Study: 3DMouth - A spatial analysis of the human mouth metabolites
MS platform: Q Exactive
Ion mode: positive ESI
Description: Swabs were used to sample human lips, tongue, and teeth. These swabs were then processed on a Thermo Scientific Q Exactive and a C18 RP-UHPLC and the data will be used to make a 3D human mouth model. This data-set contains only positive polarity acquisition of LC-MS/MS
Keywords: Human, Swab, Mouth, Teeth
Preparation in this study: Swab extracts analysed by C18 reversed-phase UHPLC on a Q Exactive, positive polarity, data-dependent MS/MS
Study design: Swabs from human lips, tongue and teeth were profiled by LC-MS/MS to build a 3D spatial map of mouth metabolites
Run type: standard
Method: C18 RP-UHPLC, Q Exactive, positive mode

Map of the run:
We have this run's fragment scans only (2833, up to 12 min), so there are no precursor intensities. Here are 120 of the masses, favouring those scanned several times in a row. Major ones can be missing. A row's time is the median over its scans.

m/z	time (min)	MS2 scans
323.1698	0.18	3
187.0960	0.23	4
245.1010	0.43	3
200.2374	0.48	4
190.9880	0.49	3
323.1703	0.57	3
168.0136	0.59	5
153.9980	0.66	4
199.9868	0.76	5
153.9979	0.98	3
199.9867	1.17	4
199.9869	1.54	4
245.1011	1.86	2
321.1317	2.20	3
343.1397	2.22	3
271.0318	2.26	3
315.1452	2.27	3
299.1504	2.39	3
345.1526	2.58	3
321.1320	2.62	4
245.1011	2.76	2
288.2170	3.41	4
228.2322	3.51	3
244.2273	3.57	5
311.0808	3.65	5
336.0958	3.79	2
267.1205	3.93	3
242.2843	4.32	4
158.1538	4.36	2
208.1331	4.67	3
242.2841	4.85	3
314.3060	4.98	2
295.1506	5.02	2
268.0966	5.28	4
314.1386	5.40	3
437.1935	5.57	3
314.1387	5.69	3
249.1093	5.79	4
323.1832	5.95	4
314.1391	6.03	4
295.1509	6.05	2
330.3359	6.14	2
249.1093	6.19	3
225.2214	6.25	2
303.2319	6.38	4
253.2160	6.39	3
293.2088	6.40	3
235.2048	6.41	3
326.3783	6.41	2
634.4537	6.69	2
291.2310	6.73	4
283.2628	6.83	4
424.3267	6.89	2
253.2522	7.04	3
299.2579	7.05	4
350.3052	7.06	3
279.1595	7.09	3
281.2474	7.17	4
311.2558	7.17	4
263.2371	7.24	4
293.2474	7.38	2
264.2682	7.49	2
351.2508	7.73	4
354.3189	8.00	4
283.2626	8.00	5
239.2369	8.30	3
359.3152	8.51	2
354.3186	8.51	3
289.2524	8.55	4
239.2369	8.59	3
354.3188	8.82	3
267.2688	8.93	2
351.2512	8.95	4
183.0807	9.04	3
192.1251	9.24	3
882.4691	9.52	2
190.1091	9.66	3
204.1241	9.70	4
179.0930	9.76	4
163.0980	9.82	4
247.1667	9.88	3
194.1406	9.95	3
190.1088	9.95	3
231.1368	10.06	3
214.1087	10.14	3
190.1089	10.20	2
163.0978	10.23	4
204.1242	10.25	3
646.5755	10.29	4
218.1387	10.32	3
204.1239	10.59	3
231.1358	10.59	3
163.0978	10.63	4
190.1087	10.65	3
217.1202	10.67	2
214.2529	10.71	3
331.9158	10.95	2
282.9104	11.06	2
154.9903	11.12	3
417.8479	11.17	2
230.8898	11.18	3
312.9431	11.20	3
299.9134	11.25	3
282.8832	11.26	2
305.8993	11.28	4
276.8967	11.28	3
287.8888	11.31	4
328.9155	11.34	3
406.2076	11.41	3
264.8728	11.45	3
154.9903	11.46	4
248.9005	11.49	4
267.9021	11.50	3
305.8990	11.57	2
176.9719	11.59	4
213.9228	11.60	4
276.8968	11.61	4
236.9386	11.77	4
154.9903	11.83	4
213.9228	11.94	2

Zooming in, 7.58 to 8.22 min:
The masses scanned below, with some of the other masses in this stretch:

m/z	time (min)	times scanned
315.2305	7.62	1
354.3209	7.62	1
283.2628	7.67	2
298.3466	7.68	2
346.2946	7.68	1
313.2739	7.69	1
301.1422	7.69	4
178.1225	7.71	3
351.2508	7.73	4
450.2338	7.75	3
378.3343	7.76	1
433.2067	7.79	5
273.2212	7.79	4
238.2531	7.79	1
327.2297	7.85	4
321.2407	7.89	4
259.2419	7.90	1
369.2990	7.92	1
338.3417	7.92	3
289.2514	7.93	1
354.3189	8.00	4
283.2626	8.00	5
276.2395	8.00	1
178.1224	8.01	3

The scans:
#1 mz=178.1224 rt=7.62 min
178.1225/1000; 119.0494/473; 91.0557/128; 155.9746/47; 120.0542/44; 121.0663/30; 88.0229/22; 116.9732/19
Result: Ion formula probably C11H16NO+. A better scan would help confirm this. (p = 0.88).
Peak formulas, by exact mass: 178.1225 = C11H16NO+ (precursor); 121.0663 = C8H9O+; 119.0494 = C8H7O+; 91.0557 = C7H7+

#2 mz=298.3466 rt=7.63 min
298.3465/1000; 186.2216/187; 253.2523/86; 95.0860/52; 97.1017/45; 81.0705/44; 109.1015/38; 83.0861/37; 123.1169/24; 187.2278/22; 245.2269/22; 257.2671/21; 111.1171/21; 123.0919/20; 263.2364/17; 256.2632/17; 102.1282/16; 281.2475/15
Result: Ion formula probably C20H44N+. A better scan would help confirm this.

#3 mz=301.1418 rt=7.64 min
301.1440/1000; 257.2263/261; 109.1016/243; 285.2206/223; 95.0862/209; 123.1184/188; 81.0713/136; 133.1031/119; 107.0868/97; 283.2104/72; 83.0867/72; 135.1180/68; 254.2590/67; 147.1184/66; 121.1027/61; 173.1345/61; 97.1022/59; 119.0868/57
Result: C16H22NaO4+; most likely C16H22O4 as [M+Na]+. No structure assigned. (p = 0.76).
Peak formulas, by exact mass: 301.1440 = C16H22NaO4+ (precursor); 173.1345 = C13H17+; 147.1184 = C11H15+; 135.1180 = C10H15+; 133.1031 = C10H13+; 123.1184 = C9H15+; 121.1027 = C9H13+; 119.0868 = C9H11+; 109.1016 = C8H13+; 107.0868 = C8H11+; 97.1022 = C7H13+; 95.0862 = C7H11+; 83.0867 = C6H11+; 81.0713 = C6H9+

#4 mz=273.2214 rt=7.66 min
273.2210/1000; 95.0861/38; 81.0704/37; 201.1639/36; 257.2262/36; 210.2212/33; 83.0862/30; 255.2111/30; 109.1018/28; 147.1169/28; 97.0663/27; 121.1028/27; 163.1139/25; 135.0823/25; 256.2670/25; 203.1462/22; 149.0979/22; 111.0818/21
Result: C19H29O+; most likely C19H28O as [M+H]+. No structure assigned. (p = 0.87).
Peak formulas, by exact mass: 273.2210 = C19H29O+ (precursor); 255.2111 = C19H27+; 201.1639 = C15H21+; 163.1139 = C11H15O+; 149.0979 = C10H13O+; 147.1169 = C11H15+; 135.0823 = C9H11O+; 121.1028 = C9H13+; 111.0818 = C7H11O+; 109.1018 = C8H13+; 97.0663 = C6H9O+; 95.0861 = C7H11+; 83.0862 = C6H11+; 81.0704 = C6H9+

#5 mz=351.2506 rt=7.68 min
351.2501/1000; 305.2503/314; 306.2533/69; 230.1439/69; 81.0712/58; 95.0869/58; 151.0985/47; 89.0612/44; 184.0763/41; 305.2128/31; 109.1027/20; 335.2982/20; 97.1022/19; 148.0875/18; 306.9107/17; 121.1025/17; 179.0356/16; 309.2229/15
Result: Ion formula probably C19H36NaO4+. A better scan would help confirm this.

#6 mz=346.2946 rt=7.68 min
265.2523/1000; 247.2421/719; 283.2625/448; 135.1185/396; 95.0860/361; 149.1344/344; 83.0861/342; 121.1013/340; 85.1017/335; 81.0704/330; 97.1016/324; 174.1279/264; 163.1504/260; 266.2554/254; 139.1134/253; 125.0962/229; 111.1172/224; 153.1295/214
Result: The ion is C19H40NO4+. (p = 0.98).
Peak formulas, by exact mass: 283.2625 = C18H35O2+; 265.2523 = C18H33O+; 247.2421 = C18H31+; 174.1279 = C12H16N+; 149.1344 = C11H17+; 139.1134 = C9H15O+; 135.1185 = C10H15+; 125.0962 = C8H13O+; 121.1013 = C9H13+; 111.1172 = C8H15+; 97.1016 = C7H13+; 95.0860 = C7H11+; 85.1017 = C6H13+; 83.0861 = C6H11+; 81.0704 = C6H9+

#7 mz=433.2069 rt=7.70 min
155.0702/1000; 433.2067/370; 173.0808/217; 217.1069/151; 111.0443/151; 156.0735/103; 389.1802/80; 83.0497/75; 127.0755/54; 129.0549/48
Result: Tentatively 1,4,7,14,17,20-hexaoxacyclohexacosane-8,13,21,26-tetrone, O=C1CCCCC(=O)OCCOCCOC(=O)CCCCC(=O)OCCOCCO1 (C20H32O10, [M+H]+). (p = 0.67).
Ranked candidates for C20H32O10 [M+H]+: 67% 1,4,7,14,17,20-hexaoxacyclohexacosane-8,13,21,26-tetrone, O=C1CCCCC(=O)OCCOCCOC(=O)CCCCC(=O)OCCOCCO1; 33% something else
Peak formulas, by exact mass: 433.2067 = C20H33O10+ (precursor); 389.1802 = C18H29O9+; 217.1069 = C10H17O5+; 173.0808 = C8H13O4+; 155.0702 = C8H11O3+; 129.0549 = C6H9O3+; 127.0755 = C7H11O2+; 111.0443 = C6H7O2+; 83.0497 = C5H7O+

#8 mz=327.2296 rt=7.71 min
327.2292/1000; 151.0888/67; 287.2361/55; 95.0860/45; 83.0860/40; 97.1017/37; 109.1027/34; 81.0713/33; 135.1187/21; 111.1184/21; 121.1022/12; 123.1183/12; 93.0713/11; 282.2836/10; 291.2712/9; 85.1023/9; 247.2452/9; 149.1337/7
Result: C20H32NaO2+; most likely C20H32O2 as [M+Na]+. No structure assigned. A better scan would help confirm this. (p = 0.74).
Ranked candidates for C20H32O2 [M+Na]+: 38% 4-tridecylbenzoic acid, CCCCCCCCCCCCCc1ccc(C(=O)O)cc1; 3% 4-(11-methyldodecyl)benzoic acid, CC(C)CCCCCCCCCCc1ccc(C(=O)O)cc1; 59% something else
Peak formulas, by exact mass: 327.2292 = C20H32NaO2+ (precursor); 247.2452 = C18H31+; 149.1337 = C11H17+; 135.1187 = C10H15+; 123.1183 = C9H15+; 121.1022 = C9H13+; 111.1184 = C8H15+; 109.1027 = C8H13+; 97.1017 = C7H13+; 95.0860 = C7H11+; 93.0713 = C7H9+; 85.1023 = C6H13+; 83.0860 = C6H11+; 81.0713 = C6H9+

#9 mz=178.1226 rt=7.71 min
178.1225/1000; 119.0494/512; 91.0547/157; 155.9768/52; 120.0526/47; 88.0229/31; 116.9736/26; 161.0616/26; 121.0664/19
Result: The ion is C11H16NO+. A better scan would help confirm this. (p = 0.94).
Peak formulas, by exact mass: 178.1225 = C11H16NO+ (precursor); 119.0494 = C8H7O+; 91.0547 = C7H7+

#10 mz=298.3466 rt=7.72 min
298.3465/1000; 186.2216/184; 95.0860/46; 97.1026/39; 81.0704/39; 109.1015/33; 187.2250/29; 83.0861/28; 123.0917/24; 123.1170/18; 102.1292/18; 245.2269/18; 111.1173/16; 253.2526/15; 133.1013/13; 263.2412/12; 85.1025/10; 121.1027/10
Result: Ion formula probably C20H44N+. A better scan would help confirm this. (p = 0.80).
Peak formulas, by exact mass: 298.3465 = C20H44N+ (precursor); 186.2216 = C12H28N+; 111.1173 = C8H15+; 102.1292 = C6H16N+; 97.1026 = C7H13+; 85.1025 = C6H13+; 83.0861 = C6H11+

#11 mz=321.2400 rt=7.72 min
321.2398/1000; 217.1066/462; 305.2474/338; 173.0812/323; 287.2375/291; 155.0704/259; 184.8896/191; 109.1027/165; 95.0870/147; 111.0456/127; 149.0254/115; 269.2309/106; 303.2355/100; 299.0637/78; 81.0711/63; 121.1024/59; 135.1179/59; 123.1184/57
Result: Ion formula probably C18H34NaO3+. A better scan would help confirm this.

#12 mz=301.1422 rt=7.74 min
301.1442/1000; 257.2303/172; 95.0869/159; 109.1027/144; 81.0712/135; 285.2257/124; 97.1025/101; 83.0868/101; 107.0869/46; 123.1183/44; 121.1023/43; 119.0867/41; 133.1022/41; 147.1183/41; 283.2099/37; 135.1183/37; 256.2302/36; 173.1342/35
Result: Ion formula probably C18H21O4+. (p = 0.72).
Peak formulas, by exact mass: 301.1442 = C18H21O4+ (precursor); 173.1342 = C13H17+; 147.1183 = C11H15+; 135.1183 = C10H15+; 133.1022 = C10H13+; 123.1183 = C9H15+; 121.1023 = C9H13+; 119.0867 = C9H11+; 109.1027 = C8H13+; 107.0869 = C8H11+; 97.1025 = C7H13+; 95.0869 = C7H11+; 83.0868 = C6H11+; 81.0712 = C6H9+

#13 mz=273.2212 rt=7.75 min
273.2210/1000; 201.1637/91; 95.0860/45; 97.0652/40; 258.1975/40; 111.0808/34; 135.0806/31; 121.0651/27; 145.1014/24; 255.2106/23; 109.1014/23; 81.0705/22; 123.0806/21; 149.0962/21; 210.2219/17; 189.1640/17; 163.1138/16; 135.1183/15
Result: C19H29O+; most likely C19H28O as [M+H]+. No structure assigned. (p = 0.90).
Peak formulas, by exact mass: 273.2210 = C19H29O+ (precursor); 255.2106 = C19H27+; 201.1637 = C15H21+; 189.1640 = C14H21+; 163.1138 = C11H15O+; 149.0962 = C10H13O+; 145.1014 = C11H13+; 135.1183 = C10H15+; 135.0806 = C9H11O+; 123.0806 = C8H11O+; 121.0651 = C8H9O+; 111.0808 = C7H11O+; 109.1014 = C8H13+; 97.0652 = C6H9O+; 95.0860 = C7H11+; 81.0705 = C6H9+

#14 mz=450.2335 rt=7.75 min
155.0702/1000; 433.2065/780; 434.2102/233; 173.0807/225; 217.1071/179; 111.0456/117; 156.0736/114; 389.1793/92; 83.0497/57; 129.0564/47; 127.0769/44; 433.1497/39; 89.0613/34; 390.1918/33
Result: Likely 1,4,7,14,17,20-hexaoxacyclohexacosane-8,13,21,26-tetrone, O=C1CCCCC(=O)OCCOCCOC(=O)CCCCC(=O)OCCOCCO1 (C20H32O10, [M+NH4]+). (p = 0.74).
Ranked candidates for C20H32O10 [M+NH4]+: 74% 1,4,7,14,17,20-hexaoxacyclohexacosane-8,13,21,26-tetrone, O=C1CCCCC(=O)OCCOCCOC(=O)CCCCC(=O)OCCOCCO1; 26% something else
Peak formulas, by exact mass: 433.2065 = C20H33O10+; 389.1793 = C18H29O9+; 217.1071 = C10H17O5+; 173.0807 = C8H13O4+; 155.0702 = C8H11O3+; 129.0564 = C6H9O3+; 127.0769 = C7H11O2+; 111.0456 = C6H7O2+; 83.0497 = C5H7O+

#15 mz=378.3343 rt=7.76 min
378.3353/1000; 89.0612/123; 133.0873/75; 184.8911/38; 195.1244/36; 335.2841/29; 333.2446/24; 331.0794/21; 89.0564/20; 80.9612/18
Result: The ion is C22H45NNaO2+. This ion alone may not settle the call. (p = 0.98)

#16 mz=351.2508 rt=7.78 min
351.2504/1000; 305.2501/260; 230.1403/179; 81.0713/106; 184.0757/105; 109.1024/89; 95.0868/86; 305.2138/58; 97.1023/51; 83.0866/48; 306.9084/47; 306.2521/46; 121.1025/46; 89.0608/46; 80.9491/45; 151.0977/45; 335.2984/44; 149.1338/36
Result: Small ions: 149.1338 C11H17+, 121.1025 C9H13+, 109.1024 C8H13+, 97.1023 C7H13+, 95.0868 C7H11+, 89.0608 C4H9O2+, 83.0866 C6H11+, 81.0713 C6H9+. Commonly read as 89.0608 (polyethylene glycol unit), though other structures fit.

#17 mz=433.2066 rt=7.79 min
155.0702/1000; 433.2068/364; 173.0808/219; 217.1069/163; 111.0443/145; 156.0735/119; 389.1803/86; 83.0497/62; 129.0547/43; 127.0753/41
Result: Tentatively 1,4,7,14,17,20-hexaoxacyclohexacosane-8,13,21,26-tetrone, O=C1CCCCC(=O)OCCOCCOC(=O)CCCCC(=O)OCCOCCO1 (C20H32O10, [M+H]+). (p = 0.67).
Ranked candidates for C20H32O10 [M+H]+: 67% 1,4,7,14,17,20-hexaoxacyclohexacosane-8,13,21,26-tetrone, O=C1CCCCC(=O)OCCOCCOC(=O)CCCCC(=O)OCCOCCO1; 33% something else
Peak formulas, by exact mass: 433.2068 = C20H33O10+ (precursor); 389.1803 = C18H29O9+; 217.1069 = C10H17O5+; 173.0808 = C8H13O4+; 155.0702 = C8H11O3+; 129.0547 = C6H9O3+; 127.0753 = C7H11O2+; 111.0443 = C6H7O2+; 83.0497 = C5H7O+

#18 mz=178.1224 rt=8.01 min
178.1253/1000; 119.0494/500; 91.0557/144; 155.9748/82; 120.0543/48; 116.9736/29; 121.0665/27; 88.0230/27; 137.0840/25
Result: Losses from the precursor: C3H9N to 119.0494. Ranked ion formulas (unconfirmed): C11H16NO+ 0.64. If right, neutral C11H15NO, [M+H]+. Assuming C11H16NO+: assigned product ions: 121.0665 C8H9O+, 119.0494 C8H7O+, 91.0557 C7H7+.

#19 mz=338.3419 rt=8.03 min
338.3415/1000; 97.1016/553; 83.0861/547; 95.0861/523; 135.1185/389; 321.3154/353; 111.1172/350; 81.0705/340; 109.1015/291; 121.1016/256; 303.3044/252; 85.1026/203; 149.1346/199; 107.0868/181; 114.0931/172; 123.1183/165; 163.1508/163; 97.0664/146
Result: C22H44NO+; most likely C22H43NO as [M+H]+. No structure assigned. (p = 0.96).
Peak formulas, by exact mass: 338.3415 = C22H44NO+ (precursor); 321.3154 = C22H41O+; 303.3044 = C22H39+; 135.1185 = C10H15+; 123.1183 = C9H15+; 121.1016 = C9H13+; 114.0931 = C6H12NO+; 111.1172 = C8H15+; 109.1015 = C8H13+; 107.0868 = C8H11+; 97.1016 = C7H13+; 97.0664 = C6H9O+; 95.0861 = C7H11+; 85.1026 = C6H13+; 83.0861 = C6H11+; 81.0705 = C6H9+

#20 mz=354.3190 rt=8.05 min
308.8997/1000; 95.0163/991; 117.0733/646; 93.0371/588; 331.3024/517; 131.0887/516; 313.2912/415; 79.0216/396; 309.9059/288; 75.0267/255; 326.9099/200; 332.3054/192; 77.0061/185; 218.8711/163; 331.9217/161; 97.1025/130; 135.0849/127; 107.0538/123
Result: Small ions: 97.1025 C7H13+.

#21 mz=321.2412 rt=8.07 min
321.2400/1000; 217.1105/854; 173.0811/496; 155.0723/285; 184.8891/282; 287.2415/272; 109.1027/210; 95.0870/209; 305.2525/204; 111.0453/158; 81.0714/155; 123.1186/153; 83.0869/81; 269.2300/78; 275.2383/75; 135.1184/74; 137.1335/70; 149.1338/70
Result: Ion formula probably C18H34NaO3+. A better scan would help confirm this.

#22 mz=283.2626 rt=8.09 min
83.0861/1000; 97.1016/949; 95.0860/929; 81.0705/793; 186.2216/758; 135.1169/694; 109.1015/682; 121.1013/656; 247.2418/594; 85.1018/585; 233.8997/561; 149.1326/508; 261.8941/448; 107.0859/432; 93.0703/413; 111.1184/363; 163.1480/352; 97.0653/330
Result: The ion is C18H35O2+. A better scan would help confirm this. (p = 0.94).
Peak formulas, by exact mass: 247.2418 = C18H31+; 149.1326 = C11H17+; 135.1169 = C10H15+; 121.1013 = C9H13+; 111.1184 = C8H15+; 109.1015 = C8H13+; 107.0859 = C8H11+; 97.1016 = C7H13+; 97.0653 = C6H9O+; 95.0860 = C7H11+; 93.0703 = C7H9+; 85.1018 = C6H13+; 83.0861 = C6H11+; 81.0705 = C6H9+

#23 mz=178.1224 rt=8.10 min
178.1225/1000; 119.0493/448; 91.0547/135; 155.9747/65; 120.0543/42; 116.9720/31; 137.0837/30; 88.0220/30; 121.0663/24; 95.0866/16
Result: The ion is C11H16NO+. A better scan would help confirm this. (p = 0.97).
Peak formulas, by exact mass: 178.1225 = C11H16NO+ (precursor); 121.0663 = C8H9O+; 119.0493 = C8H7O+; 91.0547 = C7H7+

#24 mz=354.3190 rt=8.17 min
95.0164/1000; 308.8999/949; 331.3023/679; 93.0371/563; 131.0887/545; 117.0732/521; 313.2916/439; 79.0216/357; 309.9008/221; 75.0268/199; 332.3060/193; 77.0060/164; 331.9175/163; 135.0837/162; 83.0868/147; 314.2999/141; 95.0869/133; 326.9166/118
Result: Small ions: 95.0869 C7H11+, 83.0868 C6H11+.

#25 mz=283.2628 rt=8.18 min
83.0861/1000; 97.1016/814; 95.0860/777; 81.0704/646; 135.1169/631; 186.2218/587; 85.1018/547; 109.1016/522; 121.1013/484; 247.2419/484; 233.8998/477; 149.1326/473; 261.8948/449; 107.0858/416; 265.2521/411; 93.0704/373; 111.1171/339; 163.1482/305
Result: The ion is C18H35O2+. A better scan would help confirm this. (p = 0.98).
Peak formulas, by exact mass: 265.2521 = C18H33O+; 247.2419 = C18H31+; 149.1326 = C11H17+; 135.1169 = C10H15+; 121.1013 = C9H13+; 111.1171 = C8H15+; 109.1016 = C8H13+; 107.0858 = C8H11+; 97.1016 = C7H13+; 95.0860 = C7H11+; 93.0704 = C7H9+; 85.1018 = C6H13+; 83.0861 = C6H11+; 81.0704 = C6H9+

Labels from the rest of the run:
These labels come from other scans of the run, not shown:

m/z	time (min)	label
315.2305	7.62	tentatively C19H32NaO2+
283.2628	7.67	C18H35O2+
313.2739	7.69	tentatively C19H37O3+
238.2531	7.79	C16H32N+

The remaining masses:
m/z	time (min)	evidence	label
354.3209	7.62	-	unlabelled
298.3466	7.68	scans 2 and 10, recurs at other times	tentatively C20H44N+ (perhaps background, or a peak's tail)
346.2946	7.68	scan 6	C19H40NO4+
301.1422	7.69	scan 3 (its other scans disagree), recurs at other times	probably C16H22O4 [M+Na]+ (perhaps background, or a peak's tail)
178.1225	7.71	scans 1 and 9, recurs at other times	tentatively C11H16NO+ (perhaps background, or a peak's tail)
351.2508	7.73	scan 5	tentatively C19H36NaO4+
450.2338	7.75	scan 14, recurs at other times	likely 1,4,7,14,17,20-hexaoxacyclohexacosane-8,13,21,26-tetrone, C20H32O10 [M+NH4]+, usually a lab contaminant (perhaps background, or a peak's tail)
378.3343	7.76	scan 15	probably C22H45NNaO2+
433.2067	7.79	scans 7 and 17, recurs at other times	tentatively 1,4,7,14,17,20-hexaoxacyclohexacosane-8,13,21,26-tetrone, C20H32O10 [M+H]+, usually a lab contaminant (perhaps background, or a peak's tail)
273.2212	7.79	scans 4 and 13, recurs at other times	probably C19H28O [M+H]+ (perhaps background, or a peak's tail)
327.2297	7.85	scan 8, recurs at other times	probably C20H32O2 [M+Na]+ (perhaps background, or a peak's tail)
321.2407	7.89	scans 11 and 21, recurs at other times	tentatively C18H34NaO3+ (perhaps background, or a peak's tail)
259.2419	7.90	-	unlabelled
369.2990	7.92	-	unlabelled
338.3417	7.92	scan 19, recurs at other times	probably C22H43NO [M+H]+ (perhaps background, or a peak's tail)
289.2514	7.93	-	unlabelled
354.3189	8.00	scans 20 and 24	unlabelled
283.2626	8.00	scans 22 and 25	probably C18H35O2+
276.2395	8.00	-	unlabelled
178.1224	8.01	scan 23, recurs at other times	probably C11H16NO+ (perhaps background, or a peak's tail)